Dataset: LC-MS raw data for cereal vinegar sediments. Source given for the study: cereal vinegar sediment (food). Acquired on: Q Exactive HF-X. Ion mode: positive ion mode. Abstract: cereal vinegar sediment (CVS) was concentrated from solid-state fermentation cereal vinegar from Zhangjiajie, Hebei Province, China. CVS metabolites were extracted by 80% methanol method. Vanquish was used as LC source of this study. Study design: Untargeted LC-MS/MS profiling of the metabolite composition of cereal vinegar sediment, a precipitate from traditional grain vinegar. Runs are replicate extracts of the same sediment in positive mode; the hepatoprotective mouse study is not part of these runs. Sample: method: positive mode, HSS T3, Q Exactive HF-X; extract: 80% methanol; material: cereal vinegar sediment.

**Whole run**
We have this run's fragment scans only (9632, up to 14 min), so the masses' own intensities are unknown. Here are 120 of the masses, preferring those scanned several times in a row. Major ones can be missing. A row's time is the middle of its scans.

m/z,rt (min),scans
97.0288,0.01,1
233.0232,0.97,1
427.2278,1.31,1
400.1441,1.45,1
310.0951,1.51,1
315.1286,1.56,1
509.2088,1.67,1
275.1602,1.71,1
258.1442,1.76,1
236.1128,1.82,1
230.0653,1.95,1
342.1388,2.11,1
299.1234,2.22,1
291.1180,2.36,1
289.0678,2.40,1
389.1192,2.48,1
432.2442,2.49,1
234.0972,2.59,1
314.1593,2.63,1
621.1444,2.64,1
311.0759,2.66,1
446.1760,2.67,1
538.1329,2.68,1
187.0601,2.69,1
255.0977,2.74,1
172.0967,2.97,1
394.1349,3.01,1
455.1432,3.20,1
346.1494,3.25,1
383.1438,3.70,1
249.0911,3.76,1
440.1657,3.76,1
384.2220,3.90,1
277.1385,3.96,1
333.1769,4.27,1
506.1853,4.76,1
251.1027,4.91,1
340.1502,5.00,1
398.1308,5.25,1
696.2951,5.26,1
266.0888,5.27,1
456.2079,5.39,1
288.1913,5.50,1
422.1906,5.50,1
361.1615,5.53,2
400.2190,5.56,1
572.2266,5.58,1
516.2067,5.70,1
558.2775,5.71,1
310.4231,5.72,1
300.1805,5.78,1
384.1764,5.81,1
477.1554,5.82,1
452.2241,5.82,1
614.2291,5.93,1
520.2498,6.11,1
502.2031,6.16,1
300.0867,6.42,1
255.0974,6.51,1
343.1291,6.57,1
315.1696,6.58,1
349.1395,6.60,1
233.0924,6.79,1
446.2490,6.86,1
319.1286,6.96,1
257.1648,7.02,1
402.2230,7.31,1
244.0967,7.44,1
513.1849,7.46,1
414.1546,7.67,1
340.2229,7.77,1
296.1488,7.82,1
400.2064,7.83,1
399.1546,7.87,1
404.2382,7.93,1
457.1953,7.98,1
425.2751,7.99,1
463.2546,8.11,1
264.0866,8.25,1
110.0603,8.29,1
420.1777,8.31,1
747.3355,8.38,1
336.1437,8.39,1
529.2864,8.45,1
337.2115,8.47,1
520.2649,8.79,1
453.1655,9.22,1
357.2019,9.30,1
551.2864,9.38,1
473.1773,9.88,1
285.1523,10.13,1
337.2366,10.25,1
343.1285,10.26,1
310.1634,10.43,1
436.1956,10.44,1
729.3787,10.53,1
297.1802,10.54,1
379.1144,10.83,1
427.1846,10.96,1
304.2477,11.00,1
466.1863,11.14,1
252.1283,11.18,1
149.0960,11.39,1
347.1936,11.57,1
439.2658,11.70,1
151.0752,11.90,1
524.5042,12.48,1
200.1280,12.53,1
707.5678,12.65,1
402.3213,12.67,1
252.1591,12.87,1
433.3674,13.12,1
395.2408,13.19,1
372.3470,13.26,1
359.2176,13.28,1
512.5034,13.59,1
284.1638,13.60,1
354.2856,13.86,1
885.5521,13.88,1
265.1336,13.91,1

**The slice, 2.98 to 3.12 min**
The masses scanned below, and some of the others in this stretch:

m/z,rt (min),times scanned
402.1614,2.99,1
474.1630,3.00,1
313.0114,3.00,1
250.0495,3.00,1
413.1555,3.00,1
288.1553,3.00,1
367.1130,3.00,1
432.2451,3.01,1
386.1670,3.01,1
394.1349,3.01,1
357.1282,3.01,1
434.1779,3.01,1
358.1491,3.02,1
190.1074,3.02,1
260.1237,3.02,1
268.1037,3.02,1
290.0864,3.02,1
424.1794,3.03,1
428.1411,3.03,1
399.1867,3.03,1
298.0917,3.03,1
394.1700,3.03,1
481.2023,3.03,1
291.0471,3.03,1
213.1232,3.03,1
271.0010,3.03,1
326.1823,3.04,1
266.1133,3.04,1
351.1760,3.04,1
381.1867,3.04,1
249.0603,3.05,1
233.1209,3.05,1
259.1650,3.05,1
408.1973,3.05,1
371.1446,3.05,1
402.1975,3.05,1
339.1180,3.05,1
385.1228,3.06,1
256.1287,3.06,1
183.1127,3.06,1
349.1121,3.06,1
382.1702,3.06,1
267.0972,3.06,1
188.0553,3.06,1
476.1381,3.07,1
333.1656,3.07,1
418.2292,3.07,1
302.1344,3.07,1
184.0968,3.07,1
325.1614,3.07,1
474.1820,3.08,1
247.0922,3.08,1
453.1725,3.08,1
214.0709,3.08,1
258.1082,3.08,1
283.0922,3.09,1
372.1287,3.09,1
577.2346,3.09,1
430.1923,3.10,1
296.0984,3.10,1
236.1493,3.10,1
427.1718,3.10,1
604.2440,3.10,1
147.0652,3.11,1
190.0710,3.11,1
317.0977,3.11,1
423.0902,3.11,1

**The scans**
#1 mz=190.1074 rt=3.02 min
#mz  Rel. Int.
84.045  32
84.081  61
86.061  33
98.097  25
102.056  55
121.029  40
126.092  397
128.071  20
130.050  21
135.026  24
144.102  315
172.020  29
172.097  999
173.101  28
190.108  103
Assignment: The ion is C8H16NO4+. (p = 1.00). Likely class: Carboxylic acids and derivatives.
Annotated peaks: 190.108 C8H16NO4+ precursor; 172.097 C8H14NO3+ loss of H2O; 144.102 C7H14NO2+ loss of CH2O2; 126.092 C7H12NO+ loss of CH2O2 + H2O; 102.056 C4H8NO2+ loss of C4H8O2; 84.081 C5H10N+

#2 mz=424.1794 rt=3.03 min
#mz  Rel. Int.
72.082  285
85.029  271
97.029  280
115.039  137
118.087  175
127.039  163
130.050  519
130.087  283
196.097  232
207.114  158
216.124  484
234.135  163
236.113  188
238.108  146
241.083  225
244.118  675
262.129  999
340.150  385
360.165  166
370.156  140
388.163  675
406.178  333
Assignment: Likely formula C17H29NO11 ([M+H]+, ion C17H30NO11+). (p = 0.79).
Annotated peaks: 388.163 C17H26NO9+ loss of 2 H2O; 262.129 C11H20NO6+; 244.118 C11H18NO5+; 236.113 C9H18NO6+; 234.135 C10H20NO5+; 216.124 C10H18NO4+; 196.097 C10H14NO3+; 130.087 C6H12NO2+; 130.050 C5H8NO3+; 127.039 C6H7O3+; 118.087 C5H12NO2+; 115.039 C5H7O3+; 97.029 C5H5O2+; 85.029 C4H5O2+; 72.082 C4H10N+

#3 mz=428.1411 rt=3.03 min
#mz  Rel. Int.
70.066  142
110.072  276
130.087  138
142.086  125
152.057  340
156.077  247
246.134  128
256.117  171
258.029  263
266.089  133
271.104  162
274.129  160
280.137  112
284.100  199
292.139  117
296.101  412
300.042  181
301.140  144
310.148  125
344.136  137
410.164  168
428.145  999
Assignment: Candidate ion formulas, none certain: C16H22N5O9+ 0.31. Neutral losses: C5H8O4 to 296.101, C6H10O5 to 266.089. Low-mass fragments fit 156.077 C6H10N3O2+, 142.086 C7H12NO2+, 130.087 C6H12NO2+, 110.072 C5H8N3+, 70.066 C4H8N+. Possible markers: 110.072 (histidine immonium), 70.066 (proline immonium).

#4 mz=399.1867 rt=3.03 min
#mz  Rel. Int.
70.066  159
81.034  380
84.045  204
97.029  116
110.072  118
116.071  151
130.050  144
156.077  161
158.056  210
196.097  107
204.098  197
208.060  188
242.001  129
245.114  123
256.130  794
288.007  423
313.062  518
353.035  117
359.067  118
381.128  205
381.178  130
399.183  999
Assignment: Neutral losses: H2O to 381.178. Low-mass fragments fit 156.077 C6H10N3O2+, 130.050 C5H8NO3+, 116.071 C5H10NO2+, 110.072 C5H8N3+, 97.029 C5H5O2+, 84.045 C4H6NO+, 81.034 C5H5O+, 70.066 C4H8N+. Possible markers: 84.045 (glutamate or glutamine fragment), 70.066 (proline immonium).

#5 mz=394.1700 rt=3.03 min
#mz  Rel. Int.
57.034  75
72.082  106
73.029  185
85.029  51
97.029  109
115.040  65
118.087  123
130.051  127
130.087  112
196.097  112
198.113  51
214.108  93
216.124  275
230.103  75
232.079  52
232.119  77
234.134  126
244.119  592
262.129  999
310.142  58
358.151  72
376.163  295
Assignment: The ion is C16H28NO10+. (p = 1.00).
Annotated peaks: 358.151 C16H24NO8+ loss of 2 H2O; 262.129 C11H20NO6+; 244.119 C11H18NO5+; 234.134 C10H20NO5+; 232.119 C10H18NO5+; 230.103 C10H16NO5+; 216.124 C10H18NO4+; 214.108 C10H16NO4+; 198.113 C10H16NO3+; 196.097 C10H14NO3+; 130.087 C6H12NO2+; 130.051 C5H8NO3+; 118.087 C5H12NO2+; 115.040 C5H7O3+; 97.029 C5H5O2+; 85.029 C4H5O2+; 73.029 C3H5O2+; 72.082 C4H10N+; 57.034 C3H5O+

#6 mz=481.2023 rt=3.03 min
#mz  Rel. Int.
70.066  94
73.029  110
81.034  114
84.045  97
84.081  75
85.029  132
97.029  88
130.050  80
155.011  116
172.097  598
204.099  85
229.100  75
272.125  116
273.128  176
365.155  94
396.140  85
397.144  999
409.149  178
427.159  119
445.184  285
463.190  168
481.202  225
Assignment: Neutral losses: 2 H2O to 445.184. Low-mass fragments fit 172.097 C8H14NO3+, 130.050 C5H8NO3+, 97.029 C5H5O2+, 85.029 C4H5O2+, 84.081 C5H10N+, 84.045 C4H6NO+, 81.034 C5H5O+, 73.029 C3H5O2+.

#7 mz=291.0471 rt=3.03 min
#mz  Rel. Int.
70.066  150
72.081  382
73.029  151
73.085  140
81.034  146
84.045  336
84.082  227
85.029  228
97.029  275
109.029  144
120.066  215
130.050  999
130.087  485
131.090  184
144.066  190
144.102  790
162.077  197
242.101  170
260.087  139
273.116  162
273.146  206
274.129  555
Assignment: Low-mass fragments fit 130.050 C5H8NO3+, 109.029 C6H5O2+, 97.029 C5H5O2+, 85.029 C4H5O2+, 84.082 C5H10N+, 84.045 C4H6NO+, 81.034 C5H5O+, 73.029 C3H5O2+, 72.081 C4H10N+, 70.066 C4H8N+. Possible markers: 84.082 (lysine or pipecolate immonium), 84.045 (glutamate or glutamine fragment), 70.066 (proline immonium).

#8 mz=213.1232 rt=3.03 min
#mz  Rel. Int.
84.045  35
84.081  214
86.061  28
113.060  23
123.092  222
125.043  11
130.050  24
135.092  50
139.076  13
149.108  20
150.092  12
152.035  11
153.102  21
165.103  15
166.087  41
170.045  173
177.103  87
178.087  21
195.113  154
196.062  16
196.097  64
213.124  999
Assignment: The ion is C10H17N2O3+. (p = 0.98).
Annotated peaks: 213.124 C10H17N2O3+ precursor; 196.097 C10H14NO3+ loss of NH3; 195.113 C10H15N2O2+ loss of H2O; 178.087 C10H12NO2+ loss of H2O + NH3; 177.103 C10H13N2O+ loss of 2 H2O; 166.087 C9H12NO2+ loss of CH5NO; 165.103 C9H13N2O+ loss of CH4O2; 153.102 C8H13N2O+ loss of C2H4O2; 150.092 C9H12NO+ loss of CH5NO2; 149.108 C9H13N2+ loss of CH2O2 + H2O; 139.076 C8H11O2+ loss of C2H6N2O; 135.092 C8H11N2+ loss of C2H6O3; 130.050 C5H8NO3+ loss of C5H9N; 123.092 C7H11N2+ loss of C3H6O3; 113.060 C6H9O2+; 86.061 C4H8NO+; 84.081 C5H10N+; 84.045 C4H6NO+

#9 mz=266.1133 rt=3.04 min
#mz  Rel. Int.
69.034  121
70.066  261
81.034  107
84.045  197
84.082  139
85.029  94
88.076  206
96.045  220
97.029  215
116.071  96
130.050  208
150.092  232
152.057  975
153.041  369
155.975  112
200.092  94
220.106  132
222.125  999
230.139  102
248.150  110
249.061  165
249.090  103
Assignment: Neutral losses: HCl to 230.139, CO2 to 222.125. Low-mass fragments fit 150.092 C9H12NO+, 116.071 C5H10NO2+, 97.029 C5H5O2+, 96.045 C5H6NO+, 88.076 C4H10NO+, 85.029 C4H5O2+, 84.082 C5H10N+, 84.045 C4H6NO+, 81.034 C5H5O+, 70.066 C4H8N+, 69.034 C4H5O+. Possible markers: 84.045 (glutamate or glutamine fragment), 70.066 (proline immonium).

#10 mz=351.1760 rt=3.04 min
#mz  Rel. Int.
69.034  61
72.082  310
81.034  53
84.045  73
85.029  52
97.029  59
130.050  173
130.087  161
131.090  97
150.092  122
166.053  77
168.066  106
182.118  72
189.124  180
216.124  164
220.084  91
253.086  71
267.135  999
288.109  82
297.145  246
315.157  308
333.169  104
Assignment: Likely formula C14H26N2O8 ([M+H]+, ion C14H27N2O8+). (p = 0.85).
Annotated peaks: 315.157 C14H23N2O6+ loss of 2 H2O; 297.145 C14H21N2O5+ loss of 3 H2O; 288.109 C12H18NO7+; 267.135 C13H19N2O4+; 216.124 C10H18NO4+; 189.124 C8H17N2O3+; 182.118 C10H16NO2+; 168.066 C8H10NO3+; 150.092 C9H12NO+; 130.087 C6H12NO2+; 130.050 C5H8NO3+; 97.029 C5H5O2+; 85.029 C4H5O2+; 84.045 C4H6NO+; 81.034 C5H5O+; 72.082 C4H10N+; 69.034 C4H5O+

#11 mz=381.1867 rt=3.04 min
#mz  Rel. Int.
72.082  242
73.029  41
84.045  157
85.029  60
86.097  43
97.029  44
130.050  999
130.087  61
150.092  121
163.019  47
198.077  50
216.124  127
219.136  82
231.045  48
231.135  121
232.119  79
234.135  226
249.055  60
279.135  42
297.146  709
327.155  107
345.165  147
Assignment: Likely formula C15H28N2O9 ([M+H]+, ion C15H29N2O9+). (p = 0.98). Likely class: Carboxylic acids and derivatives.
Annotated peaks: 297.146 C14H21N2O5+; 279.135 C14H19N2O4+; 234.135 C10H20NO5+; 232.119 C10H18NO5+; 231.135 C10H19N2O4+; 216.124 C10H18NO4+; 198.077 C9H12NO4+; 150.092 C9H12NO+; 130.087 C6H12NO2+; 130.050 C5H8NO3+; 97.029 C5H5O2+; 86.097 C5H12N+; 85.029 C4H5O2+; 84.045 C4H6NO+; 73.029 C3H5O2+; 72.082 C4H10N+

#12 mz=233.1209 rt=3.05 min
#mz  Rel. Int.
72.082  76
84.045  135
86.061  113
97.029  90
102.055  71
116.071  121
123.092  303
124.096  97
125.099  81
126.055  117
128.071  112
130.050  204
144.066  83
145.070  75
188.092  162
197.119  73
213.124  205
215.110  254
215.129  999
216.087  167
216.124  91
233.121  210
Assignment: Best ion formula, uncertain: C10H18NO5+. What was isolated is the M+1 isotope of that ion.

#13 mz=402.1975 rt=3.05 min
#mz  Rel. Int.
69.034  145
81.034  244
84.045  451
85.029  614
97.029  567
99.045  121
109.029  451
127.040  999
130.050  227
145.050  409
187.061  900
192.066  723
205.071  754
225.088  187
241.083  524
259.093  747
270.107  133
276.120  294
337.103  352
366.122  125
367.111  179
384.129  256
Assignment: Low-mass fragments fit 145.050 C6H9O4+, 130.050 C5H8NO3+, 127.040 C6H7O3+, 109.029 C6H5O2+, 99.045 C5H7O2+, 97.029 C5H5O2+, 85.029 C4H5O2+, 84.045 C4H6NO+, 81.034 C5H5O+, 69.034 C4H5O+. Possible markers: 84.045 (glutamate or glutamine fragment).

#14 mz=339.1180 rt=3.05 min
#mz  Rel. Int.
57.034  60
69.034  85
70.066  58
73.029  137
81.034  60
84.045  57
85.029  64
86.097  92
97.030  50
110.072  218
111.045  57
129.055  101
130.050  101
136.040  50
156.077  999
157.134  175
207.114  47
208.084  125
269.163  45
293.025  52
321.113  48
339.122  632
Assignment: Best ion formula, uncertain: C15H19N2O7+. Another ion of the same compound would help confirm this.

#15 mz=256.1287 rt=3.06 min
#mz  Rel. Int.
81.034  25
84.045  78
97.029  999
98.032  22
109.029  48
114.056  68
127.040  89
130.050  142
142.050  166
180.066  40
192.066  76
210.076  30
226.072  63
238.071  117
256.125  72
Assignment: Best ion formula, uncertain: C11H18N3O4+. (p = 0.72).
Annotated peaks: 192.066 C10H10NO3+; 180.066 C9H10NO3+ loss of C2H8N2O; 142.050 C6H8NO3+; 130.050 C5H8NO3+; 127.040 C6H7O3+; 114.056 C5H8NO2+; 109.029 C6H5O2+; 97.029 C5H5O2+; 84.045 C4H6NO+

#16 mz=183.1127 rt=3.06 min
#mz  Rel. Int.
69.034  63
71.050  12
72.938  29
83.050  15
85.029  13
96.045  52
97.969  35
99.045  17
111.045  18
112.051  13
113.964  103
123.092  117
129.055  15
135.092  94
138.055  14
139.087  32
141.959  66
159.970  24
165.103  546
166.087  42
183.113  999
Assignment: Likely formula C9H14N2O2 ([M+H]+, ion C9H15N2O2+). (p = 0.75).
Annotated peaks: 183.113 C9H15N2O2+ precursor; 166.087 C9H12NO2+ loss of NH3; 165.103 C9H13N2O+ loss of H2O; 139.087 C7H11N2O+ loss of C2H4O; 135.092 C8H11N2+ loss of CH4O2; 123.092 C7H11N2+ loss of C2H4O2; 96.045 C5H6NO+ loss of C4H9NO; 69.034 C4H5O+

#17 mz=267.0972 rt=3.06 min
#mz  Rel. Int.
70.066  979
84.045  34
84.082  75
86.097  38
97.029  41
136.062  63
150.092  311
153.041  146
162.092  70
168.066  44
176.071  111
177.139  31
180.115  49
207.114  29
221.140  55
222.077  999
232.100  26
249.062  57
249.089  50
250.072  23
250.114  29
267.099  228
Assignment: The ion is C12H15N2O5+. (p = 0.95). Likely class: Carboxylic acids and derivatives.
Annotated peaks: 267.099 C12H15N2O5+ precursor; 222.077 C11H12NO4+ loss of CH3NO; 176.071 C10H10NO2+ loss of C2H5NO3; 168.066 C8H10NO3+ loss of C4H5NO2; 162.092 C10H12NO+; 150.092 C9H12NO+; 97.029 C5H5O2+; 84.082 C5H10N+; 70.066 C4H8N+

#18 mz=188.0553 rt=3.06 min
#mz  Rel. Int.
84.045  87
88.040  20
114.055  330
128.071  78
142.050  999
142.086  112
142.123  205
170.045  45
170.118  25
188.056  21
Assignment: The ion is C7H10NO5+. (p = 1.00). Likely class: Carboxylic acids and derivatives.
Annotated peaks: 188.056 C7H10NO5+ precursor; 170.045 C7H8NO4+ loss of H2O; 142.050 C6H8NO3+ loss of CH2O2; 114.055 C5H8NO2+ loss of C2H2O3; 84.045 C4H6NO+

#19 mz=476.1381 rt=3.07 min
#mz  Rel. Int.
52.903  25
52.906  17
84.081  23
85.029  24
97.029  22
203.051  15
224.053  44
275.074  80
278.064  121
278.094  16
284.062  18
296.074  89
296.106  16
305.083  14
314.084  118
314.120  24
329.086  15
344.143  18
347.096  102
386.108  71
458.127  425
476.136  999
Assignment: Low-mass fragments fit 97.029 C5H5O2+, 85.029 C4H5O2+, 84.081 C5H10N+.

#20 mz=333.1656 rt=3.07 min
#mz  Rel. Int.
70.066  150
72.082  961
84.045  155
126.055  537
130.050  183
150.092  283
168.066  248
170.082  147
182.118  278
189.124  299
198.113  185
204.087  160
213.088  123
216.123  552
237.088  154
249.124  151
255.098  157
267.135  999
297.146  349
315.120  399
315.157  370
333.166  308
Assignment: Best ion formula, uncertain: C14H25N2O7+. (p = 0.83).
Annotated peaks: 333.166 C14H25N2O7+ precursor; 315.157 C14H23N2O6+ loss of H2O; 297.146 C14H21N2O5+ loss of 2 H2O; 267.135 C13H19N2O4+; 255.098 C11H15N2O5+; 249.124 C13H17N2O3+; 237.088 C11H13N2O4+; 216.123 C10H18NO4+; 213.088 C9H13N2O4+; 204.087 C8H14NO5+; 198.113 C10H16NO3+; 189.124 C8H17N2O3+; 182.118 C10H16NO2+; 170.082 C8H12NO3+; 168.066 C8H10NO3+; 150.092 C9H12NO+; 130.050 C5H8NO3+; 126.055 C6H8NO2+; 84.045 C4H6NO+; 72.082 C4H10N+; 70.066 C4H8N+

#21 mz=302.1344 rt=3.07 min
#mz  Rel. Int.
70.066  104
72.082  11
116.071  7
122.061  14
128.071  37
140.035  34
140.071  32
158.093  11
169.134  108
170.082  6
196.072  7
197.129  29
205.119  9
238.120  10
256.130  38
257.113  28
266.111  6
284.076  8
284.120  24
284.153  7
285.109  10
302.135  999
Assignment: Best ion formula, uncertain: C12H20N3O6+. (p = 0.56).
Annotated peaks: 302.135 C12H20N3O6+ precursor; 285.109 C12H17N2O6+ loss of NH3; 256.130 C11H18N3O4+ loss of CH2O2; 238.120 C11H16N3O3+ loss of CH2O2 + H2O; 205.119 C8H17N2O4+ loss of C4H3NO2; 197.129 C10H17N2O2+; 196.072 C8H10N3O3+; 170.082 C8H12NO3+; 169.134 C9H17N2O+; 158.093 C6H12N3O2+; 140.071 C7H10NO2+; 140.035 C6H6NO3+; 128.071 C6H10NO2+; 122.061 C7H8NO+; 116.071 C5H10NO2+; 72.082 C4H10N+; 70.066 C4H8N+

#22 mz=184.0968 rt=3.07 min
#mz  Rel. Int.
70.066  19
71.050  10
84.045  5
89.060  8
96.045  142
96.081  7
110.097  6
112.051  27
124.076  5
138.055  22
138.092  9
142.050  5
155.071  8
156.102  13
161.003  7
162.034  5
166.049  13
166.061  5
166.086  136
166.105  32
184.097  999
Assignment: The ion is C9H14NO3+. (p = 1.00).
Annotated peaks: 184.097 C9H14NO3+ precursor; 166.086 C9H12NO2+ loss of H2O; 156.102 C8H14NO2+ loss of CO; 155.071 C8H11O3+ loss of CH3N; 138.092 C8H12NO+ loss of CH2O2; 138.055 C7H8NO2+ loss of C2H6O; 110.097 C7H12N+ loss of C2H2O3; 96.081 C6H10N+ loss of C3H4O3; 96.045 C5H6NO+ loss of C4H8O2; 89.060 C4H9O2+ loss of C5H5NO; 71.050 C4H7O+; 70.066 C4H8N+

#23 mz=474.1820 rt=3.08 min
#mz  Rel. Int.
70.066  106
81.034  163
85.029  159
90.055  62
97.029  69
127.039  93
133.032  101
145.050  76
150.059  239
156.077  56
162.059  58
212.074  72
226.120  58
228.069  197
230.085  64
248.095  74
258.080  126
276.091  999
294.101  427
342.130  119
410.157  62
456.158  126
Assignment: Low-mass fragments fit 127.039 C6H7O3+, 97.029 C5H5O2+, 90.055 C3H8NO2+, 85.029 C4H5O2+, 81.034 C5H5O+, 70.066 C4H8N+.

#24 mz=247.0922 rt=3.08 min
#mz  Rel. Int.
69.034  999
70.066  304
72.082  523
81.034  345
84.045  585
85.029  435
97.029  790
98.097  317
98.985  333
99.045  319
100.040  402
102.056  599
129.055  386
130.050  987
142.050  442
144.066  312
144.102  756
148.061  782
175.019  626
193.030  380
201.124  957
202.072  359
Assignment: Likely formula C9H14N2O6 ([M+H]+, ion C9H15N2O6+). (p = 0.96). Likely class: Carboxylic acids and derivatives.
Annotated peaks: 202.072 C8H12NO5+ loss of CH3NO; 148.061 C5H10NO4+ loss of C4H5NO2; 144.102 C7H14NO2+; 144.066 C6H10NO3+; 142.050 C6H8NO3+; 130.050 C5H8NO3+; 129.055 C6H9O3+; 102.056 C4H8NO2+; 100.040 C4H6NO2+; 99.045 C5H7O2+; 98.097 C6H12N+; 97.029 C5H5O2+; 85.029 C4H5O2+; 84.045 C4H6NO+; 81.034 C5H5O+; 72.082 C4H10N+; 70.066 C4H8N+; 69.034 C4H5O+

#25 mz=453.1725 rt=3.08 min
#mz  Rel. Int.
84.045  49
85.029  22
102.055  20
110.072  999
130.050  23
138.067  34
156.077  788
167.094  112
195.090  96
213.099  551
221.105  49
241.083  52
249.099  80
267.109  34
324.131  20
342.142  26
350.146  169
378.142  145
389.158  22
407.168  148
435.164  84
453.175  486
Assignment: Likely formula C18H24N6O8 ([M+H]+, ion C18H25N6O8+). (p = 0.91). Likely class: Polypeptides.
Ranked candidates: O=C(O)CCC(NC(=O)C1CCC(=O)N1)C(=O)NC(Cc1cnc[nH]1)C(=O)NCC(=O)O as [M+H]+ (in silico), p=0.17; NC(CCC(=O)O)C(=O)NC(CCC(=O)O)C(=O)NC(Cc1cnc[nH]1)C(=O)NCC(=O)O as [M+H-H2O]+ (in silico), p=0.03; other, p=0.80
Annotated peaks: 453.175 C18H25N6O8+ precursor; 435.164 C18H23N6O7+ loss of H2O; 407.168 C17H23N6O6+ loss of CH2O2; 378.142 C16H20N5O6+ loss of C2H5NO2; 350.146 C12H22N4O8+•; 249.099 C11H13N4O3+; 241.083 C10H13N2O5+; 221.105 C10H13N4O2+; 213.099 C8H13N4O3+; 167.094 C7H11N4O+; 156.077 C6H10N3O2+; 110.072 C5H8N3+; 84.045 C4H6NO+

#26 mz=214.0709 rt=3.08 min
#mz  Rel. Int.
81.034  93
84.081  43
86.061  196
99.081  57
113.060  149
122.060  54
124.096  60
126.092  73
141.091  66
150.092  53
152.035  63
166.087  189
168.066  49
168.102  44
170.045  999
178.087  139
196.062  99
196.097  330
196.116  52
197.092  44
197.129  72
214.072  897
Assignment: The ion is C9H12NO5+. (p = 0.99).
Annotated peaks: 214.072 C9H12NO5+ precursor; 196.062 C9H10NO4+ loss of H2O; 170.045 C7H8NO4+ loss of C2H4O; 168.066 C8H10NO3+ loss of CH2O2; 152.035 C7H6NO3+ loss of C2H6O2; 126.092 C7H12NO+ loss of C2O4; 122.060 C7H8NO+ loss of C2H4O4; 113.060 C6H9O2+; 99.081 C6H11O+; 86.061 C4H8NO+; 84.081 C5H10N+; 81.034 C5H5O+

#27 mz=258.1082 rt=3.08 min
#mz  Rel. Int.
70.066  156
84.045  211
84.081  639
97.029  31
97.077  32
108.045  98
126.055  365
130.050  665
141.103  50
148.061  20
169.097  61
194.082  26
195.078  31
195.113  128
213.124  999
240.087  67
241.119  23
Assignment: Best ion formula, uncertain: C10H16N3O5+. (p = 0.85). Likely class: Carboxylic acids and derivatives.
Annotated peaks: 169.097 C8H13N2O2+ loss of C2H3NO3; 141.103 C7H13N2O+; 130.050 C5H8NO3+; 126.055 C6H8NO2+; 108.045 C6H6NO+; 84.081 C5H10N+; 84.045 C4H6NO+; 70.066 C4H8N+

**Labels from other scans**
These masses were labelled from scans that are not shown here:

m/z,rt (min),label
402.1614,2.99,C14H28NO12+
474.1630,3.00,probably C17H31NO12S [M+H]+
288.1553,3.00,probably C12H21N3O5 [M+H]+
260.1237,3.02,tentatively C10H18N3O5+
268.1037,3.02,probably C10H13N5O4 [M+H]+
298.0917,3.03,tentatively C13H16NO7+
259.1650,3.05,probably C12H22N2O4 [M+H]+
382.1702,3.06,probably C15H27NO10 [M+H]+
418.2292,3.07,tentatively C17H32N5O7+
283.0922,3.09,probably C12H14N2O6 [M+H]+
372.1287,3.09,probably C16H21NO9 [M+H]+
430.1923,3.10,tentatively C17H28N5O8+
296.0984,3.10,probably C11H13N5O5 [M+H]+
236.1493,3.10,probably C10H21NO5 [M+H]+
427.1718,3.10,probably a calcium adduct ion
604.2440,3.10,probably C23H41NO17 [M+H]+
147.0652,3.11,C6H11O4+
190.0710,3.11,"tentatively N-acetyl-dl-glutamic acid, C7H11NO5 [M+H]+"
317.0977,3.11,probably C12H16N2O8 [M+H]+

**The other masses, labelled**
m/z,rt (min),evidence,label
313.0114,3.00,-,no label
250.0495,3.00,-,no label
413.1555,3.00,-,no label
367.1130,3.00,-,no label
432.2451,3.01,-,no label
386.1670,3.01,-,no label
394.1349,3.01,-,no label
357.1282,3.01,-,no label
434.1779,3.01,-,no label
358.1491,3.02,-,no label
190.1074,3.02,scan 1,C8H16NO4+
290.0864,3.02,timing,probably [M+Na]+ of the molecule that gives 268.1037 (C10H13N5O4)
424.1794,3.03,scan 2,probably C17H29NO11 [M+H]+
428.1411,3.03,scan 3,no label
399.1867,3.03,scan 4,no label
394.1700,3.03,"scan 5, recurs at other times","C16H28NO10+ (perhaps background, or a peak's tail)"
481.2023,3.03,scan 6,no label
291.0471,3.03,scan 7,no label
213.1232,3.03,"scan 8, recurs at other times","C10H17N2O3+ (perhaps background, or a peak's tail)"
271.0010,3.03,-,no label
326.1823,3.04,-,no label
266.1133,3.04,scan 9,no label
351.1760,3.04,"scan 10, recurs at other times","probably C14H26N2O8 [M+H]+ (perhaps background, or a peak's tail)"
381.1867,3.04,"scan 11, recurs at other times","probably C15H28N2O9 [M+H]+ (perhaps background, or a peak's tail)"
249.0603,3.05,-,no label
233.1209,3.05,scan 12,perhaps an isotope peak of C10H18NO5+
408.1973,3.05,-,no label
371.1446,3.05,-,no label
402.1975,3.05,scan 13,no label
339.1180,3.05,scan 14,tentatively C15H19N2O7+
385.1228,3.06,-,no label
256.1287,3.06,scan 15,tentatively C11H18N3O4+
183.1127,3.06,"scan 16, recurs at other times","probably C9H14N2O2 [M+H]+ (perhaps background, or a peak's tail)"
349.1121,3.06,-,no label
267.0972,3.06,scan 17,C12H15N2O5+
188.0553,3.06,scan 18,C7H10NO5+
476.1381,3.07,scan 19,no label
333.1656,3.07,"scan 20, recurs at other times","tentatively C14H25N2O7+ (perhaps background, or a peak's tail)"
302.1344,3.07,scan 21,tentatively C12H20N3O6+
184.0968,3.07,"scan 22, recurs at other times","C9H14NO3+ (perhaps background, or a peak's tail)"
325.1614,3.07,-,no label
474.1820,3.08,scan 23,no label
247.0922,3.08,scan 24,probably C9H14N2O6 [M+H]+
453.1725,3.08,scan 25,probably C18H24N6O8 [M+H]+
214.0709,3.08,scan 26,C9H12NO5+
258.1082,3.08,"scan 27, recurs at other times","tentatively C10H16N3O5+ (perhaps background, or a peak's tail)"
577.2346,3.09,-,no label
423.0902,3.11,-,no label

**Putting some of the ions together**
- At 3.02 min, 2 masses probably come from one molecule, C10H13N5O4: 268.1037 [M+H]+ and 290.0864 [M+Na]+.